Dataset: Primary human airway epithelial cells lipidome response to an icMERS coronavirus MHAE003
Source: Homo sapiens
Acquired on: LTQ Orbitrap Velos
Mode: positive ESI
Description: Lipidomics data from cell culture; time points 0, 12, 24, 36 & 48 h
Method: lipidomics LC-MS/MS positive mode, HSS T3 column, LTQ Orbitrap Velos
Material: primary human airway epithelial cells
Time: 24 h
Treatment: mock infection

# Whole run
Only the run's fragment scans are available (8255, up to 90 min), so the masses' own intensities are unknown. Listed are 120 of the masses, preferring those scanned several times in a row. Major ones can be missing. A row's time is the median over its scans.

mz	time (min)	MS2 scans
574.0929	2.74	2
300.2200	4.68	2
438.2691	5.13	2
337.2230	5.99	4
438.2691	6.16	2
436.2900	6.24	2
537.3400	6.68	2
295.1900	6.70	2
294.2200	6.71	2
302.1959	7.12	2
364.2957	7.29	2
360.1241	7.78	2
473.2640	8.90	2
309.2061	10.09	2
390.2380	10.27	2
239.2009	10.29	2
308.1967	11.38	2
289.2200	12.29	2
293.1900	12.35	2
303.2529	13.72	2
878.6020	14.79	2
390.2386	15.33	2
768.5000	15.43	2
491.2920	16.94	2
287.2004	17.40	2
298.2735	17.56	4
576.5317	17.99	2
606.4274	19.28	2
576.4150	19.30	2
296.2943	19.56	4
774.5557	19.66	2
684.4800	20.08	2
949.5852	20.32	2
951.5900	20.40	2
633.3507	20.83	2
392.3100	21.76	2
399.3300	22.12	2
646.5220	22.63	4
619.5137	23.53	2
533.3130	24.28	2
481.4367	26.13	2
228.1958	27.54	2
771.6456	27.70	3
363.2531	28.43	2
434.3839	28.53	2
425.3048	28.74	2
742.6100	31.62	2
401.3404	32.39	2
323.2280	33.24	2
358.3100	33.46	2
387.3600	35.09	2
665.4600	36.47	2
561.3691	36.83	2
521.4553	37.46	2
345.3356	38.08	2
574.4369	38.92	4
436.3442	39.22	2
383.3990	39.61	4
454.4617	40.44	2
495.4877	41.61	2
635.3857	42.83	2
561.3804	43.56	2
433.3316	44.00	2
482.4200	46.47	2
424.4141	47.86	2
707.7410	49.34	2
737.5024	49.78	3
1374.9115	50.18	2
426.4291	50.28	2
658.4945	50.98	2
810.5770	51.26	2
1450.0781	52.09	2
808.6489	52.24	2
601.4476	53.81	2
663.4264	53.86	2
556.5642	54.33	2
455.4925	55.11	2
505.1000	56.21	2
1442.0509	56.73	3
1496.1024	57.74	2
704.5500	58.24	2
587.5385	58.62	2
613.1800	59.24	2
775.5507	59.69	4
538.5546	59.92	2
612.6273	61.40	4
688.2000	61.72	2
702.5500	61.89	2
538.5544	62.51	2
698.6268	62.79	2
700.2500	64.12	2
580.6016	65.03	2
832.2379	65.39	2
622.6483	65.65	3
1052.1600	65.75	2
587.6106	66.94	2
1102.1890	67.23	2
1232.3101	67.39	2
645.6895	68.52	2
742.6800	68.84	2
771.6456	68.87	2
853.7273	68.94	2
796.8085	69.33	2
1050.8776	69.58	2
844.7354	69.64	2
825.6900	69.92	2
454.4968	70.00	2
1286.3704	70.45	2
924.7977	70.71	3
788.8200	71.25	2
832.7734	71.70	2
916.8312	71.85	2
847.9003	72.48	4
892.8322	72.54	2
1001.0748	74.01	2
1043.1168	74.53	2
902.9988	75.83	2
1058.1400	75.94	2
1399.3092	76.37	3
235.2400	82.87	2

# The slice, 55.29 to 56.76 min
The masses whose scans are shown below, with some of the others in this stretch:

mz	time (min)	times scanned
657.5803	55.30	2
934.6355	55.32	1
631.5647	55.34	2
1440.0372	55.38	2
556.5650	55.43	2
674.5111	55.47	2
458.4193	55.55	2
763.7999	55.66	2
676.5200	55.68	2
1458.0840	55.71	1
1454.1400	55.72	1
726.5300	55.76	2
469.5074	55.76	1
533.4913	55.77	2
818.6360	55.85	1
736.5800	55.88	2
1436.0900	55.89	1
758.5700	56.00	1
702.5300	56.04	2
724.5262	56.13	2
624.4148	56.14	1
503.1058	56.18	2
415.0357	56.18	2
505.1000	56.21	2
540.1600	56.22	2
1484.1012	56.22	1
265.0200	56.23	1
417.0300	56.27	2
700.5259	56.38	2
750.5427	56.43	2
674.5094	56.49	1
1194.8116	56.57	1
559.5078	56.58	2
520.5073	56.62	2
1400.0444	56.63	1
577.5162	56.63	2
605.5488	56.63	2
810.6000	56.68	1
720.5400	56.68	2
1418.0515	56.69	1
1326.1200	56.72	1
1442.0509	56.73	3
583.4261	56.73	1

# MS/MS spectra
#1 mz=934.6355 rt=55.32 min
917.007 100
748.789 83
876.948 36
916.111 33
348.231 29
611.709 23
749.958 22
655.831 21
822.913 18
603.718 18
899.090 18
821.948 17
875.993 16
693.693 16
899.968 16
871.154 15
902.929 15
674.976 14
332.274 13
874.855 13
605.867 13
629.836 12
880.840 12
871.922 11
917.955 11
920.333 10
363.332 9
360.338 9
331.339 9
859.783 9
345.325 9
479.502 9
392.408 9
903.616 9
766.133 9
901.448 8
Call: Tentative composition C49H93NO13P+. Some main peaks are unassigned, so the spectrum may be mixed.

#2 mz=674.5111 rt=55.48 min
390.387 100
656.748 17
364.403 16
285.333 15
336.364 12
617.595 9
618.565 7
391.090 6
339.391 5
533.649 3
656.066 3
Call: Tentative composition C37H73NO7P+. Confidence 0.60.
Assigned peaks: 336.364 = C23H46N+

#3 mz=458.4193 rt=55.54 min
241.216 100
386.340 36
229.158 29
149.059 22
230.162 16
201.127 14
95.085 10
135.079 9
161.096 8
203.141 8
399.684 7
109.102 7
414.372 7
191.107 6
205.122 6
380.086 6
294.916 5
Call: Ion C27H56NO4+, likely [M+NH4]+ of C27H52O4; structure open. Confidence 0.84.
Assigned peaks: 241.216 = C15H29O2+; 161.096 = C11H13O+; 135.079 = C9H11O+; 109.102 = C8H13+; 95.085 = C7H11+

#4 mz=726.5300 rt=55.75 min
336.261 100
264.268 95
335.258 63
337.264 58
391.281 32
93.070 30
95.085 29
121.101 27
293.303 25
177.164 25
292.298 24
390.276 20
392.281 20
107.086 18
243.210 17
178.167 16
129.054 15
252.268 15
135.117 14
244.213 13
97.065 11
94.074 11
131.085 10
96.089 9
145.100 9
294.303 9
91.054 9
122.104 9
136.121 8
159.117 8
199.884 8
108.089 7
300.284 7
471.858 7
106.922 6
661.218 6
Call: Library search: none. Formula: undetermined. By mass alone: 159.117 C12H15+, 145.100 C11H13+, 135.117 C10H15+, 131.085 C10H11+, 121.101 C9H13+, 107.086 C8H11+, 95.085 C7H11+, 93.070 C7H9+, 91.054 C7H7+.

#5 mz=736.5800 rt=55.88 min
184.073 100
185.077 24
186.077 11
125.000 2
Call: Tentatively the lipid PC O-32:0;O (C40H82NO8P, [M+H]+). Confidence 0.83.
Assigned peaks: 184.073 = C5H15NO4P+

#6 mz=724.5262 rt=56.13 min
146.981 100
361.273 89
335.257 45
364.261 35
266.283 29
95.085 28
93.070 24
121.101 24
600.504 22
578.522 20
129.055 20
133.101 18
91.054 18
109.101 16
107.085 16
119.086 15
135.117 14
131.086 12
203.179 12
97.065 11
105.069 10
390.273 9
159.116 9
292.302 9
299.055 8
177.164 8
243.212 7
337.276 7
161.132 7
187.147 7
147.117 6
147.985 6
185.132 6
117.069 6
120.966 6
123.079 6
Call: Ion formula C41H75NO7P+; adduct and structure open. Confidence 1.00. Class: Glycerophospholipids.
Assigned peaks: 364.261 = C18H39NO4P+; 361.273 = C23H37O3+; 335.257 = C21H35O3+; 266.283 = C18H36N+; 203.179 = C15H23+; 187.147 = C14H19+; 185.132 = C14H17+; 177.164 = C13H21+; 161.132 = C12H17+; 159.116 = C12H15+; 147.117 = C11H15+; 135.117 = C10H15+; 133.101 = C10H13+; 131.086 = C10H11+; 129.055 = C6H9O3+; 123.079 = C8H11O+; 121.101 = C9H13+; 119.086 = C9H11+; 117.069 = C9H9+; 109.101 = C8H13+; 107.085 = C8H11+; 105.069 = C8H9+; 97.065 = C6H9O+; 95.085 = C7H11+; 93.070 = C7H9+; 91.054 = C7H7+

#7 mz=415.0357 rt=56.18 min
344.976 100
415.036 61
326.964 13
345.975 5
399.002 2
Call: Reads as inorganic or metal-containing ion. Confidence 0.80.

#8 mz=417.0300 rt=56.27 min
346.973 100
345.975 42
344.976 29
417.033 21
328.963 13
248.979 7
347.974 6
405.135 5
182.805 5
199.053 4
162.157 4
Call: Reads as inorganic or metal-containing ion. Confidence 0.80.

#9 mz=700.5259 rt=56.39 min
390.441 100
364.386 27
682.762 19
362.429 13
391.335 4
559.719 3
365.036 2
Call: Tentative composition C39H75NO7P+.

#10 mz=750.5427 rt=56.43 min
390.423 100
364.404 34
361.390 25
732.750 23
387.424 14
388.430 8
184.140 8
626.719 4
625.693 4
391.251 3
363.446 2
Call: Ion formula C43H77NO7P+; adduct and structure open. Confidence 0.93. Class: Glycerophospholipids. This scan alone may not settle the call.

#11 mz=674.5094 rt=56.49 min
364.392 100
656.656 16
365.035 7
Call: Tentative composition C37H73NO7P+. Confidence 0.54.
Assigned peaks: 364.392 = C25H50N+

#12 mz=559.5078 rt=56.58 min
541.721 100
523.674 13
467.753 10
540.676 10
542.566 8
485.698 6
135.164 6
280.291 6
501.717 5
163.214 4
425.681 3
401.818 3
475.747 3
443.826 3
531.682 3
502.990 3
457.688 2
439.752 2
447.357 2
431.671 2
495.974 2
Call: Ion formula C37H67O3+; adduct and structure open. Another ion of the same compound would help confirm this. Some main peaks are unassigned, so the spectrum may be mixed.

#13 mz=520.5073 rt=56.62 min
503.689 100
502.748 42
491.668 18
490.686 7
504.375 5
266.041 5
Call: Ion formula C34H66NO2+; adduct and structure open. This scan alone may not settle the call. Some main peaks are unassigned, so the spectrum may be mixed.

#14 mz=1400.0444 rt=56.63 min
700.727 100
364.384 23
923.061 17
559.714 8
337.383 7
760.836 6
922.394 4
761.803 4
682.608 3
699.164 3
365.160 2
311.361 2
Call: Tentative composition C78H149N2O14P2+. Another ion of the same compound would help confirm this. Some main peaks are unassigned, so the spectrum may be mixed.

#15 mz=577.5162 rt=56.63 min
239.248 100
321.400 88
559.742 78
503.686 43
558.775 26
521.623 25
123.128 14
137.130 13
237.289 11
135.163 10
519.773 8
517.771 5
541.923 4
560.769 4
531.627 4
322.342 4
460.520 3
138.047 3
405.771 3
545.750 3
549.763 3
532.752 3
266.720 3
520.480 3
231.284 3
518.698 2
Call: Ion formula C37H69O4+; adduct and structure open. This scan alone may not settle the call.

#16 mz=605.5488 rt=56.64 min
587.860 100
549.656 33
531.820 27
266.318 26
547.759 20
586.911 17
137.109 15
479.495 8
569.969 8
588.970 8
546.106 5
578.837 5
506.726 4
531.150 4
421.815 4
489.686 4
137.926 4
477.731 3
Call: Ion formula C39H73O4+; adduct and structure open. This scan alone may not settle the call.

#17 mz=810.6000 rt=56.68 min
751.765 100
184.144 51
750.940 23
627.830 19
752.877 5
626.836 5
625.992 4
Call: Tentative composition C46H85NO8P+. Some main peaks are unassigned, so the spectrum may be mixed.

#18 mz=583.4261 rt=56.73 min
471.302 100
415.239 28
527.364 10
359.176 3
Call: Ion C37H60O3P+, likely [M+H]+ of C37H59O3P; structure open. Confidence 0.83.
Possible structures for C37H59O3P [M+H]+ (probability): CCCCC(CC)COP1Oc2c(cc(C(C)(C)C)cc2C(C)(C)C)Cc2cc(C(C)(C)C)cc(C(C)(C)C)c2O1 0.09; CCCCCCCCOP1Oc2c(cc(C(C)(C)C)cc2C(C)(C)C)Cc2cc(C(C)(C)C)cc(C(C)(C)C)c2O1 0.09; CCCCCCCCOc1c(C(C)(C)C)cc(C(C)(C)C)c2c1Cc1cc(C(C)(C)C)cc(C(C)(C)C)c1OPO2 0.03; not listed 0.79
Assigned peaks: 527.364 = C33H52O3P+ loss of C4H8; 471.302 = C29H44O3P+ loss of C8H16; 415.239 = C25H36O3P+ loss of C12H24

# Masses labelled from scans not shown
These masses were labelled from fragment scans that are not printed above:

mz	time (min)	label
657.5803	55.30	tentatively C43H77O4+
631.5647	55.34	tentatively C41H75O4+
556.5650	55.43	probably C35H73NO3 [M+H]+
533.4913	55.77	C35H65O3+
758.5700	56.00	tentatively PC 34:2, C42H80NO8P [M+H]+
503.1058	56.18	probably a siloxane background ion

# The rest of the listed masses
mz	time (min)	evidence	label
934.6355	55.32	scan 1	tentatively C49H93NO13P+ (the spectrum may be mixed)
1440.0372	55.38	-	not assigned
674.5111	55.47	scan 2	tentatively C37H73NO7P+
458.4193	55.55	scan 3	probably C27H52O4 [M+NH4]+
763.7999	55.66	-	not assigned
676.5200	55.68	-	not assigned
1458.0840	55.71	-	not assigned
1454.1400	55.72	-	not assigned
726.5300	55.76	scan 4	not assigned
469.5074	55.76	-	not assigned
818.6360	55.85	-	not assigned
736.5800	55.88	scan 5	tentatively PC O-32:0;O, C40H82NO8P [M+H]+
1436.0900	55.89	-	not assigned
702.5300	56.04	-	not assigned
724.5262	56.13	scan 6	C41H75NO7P+
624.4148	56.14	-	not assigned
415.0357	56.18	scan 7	probably an inorganic or metal-containing ion
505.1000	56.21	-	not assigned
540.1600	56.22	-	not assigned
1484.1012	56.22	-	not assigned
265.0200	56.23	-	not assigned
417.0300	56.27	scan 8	probably an inorganic or metal-containing ion
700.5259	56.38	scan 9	tentatively C39H75NO7P+
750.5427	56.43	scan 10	probably C43H77NO7P+
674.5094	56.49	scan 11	tentatively C37H73NO7P+
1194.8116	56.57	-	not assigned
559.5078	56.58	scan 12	probably C37H67O3+ (the spectrum may be mixed)
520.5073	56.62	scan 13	probably C34H66NO2+ (the spectrum may be mixed)
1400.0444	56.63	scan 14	tentatively C78H149N2O14P2+ (the spectrum may be mixed)
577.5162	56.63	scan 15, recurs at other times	probably C37H69O4+ (perhaps background, or a peak's tail)
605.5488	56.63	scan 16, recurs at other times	probably C39H73O4+ (perhaps background, or a peak's tail)
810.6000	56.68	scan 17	tentatively C46H85NO8P+ (the spectrum may be mixed)
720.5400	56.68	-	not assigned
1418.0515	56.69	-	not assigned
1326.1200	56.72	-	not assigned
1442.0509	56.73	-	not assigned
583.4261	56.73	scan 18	probably C37H59O3P [M+H]+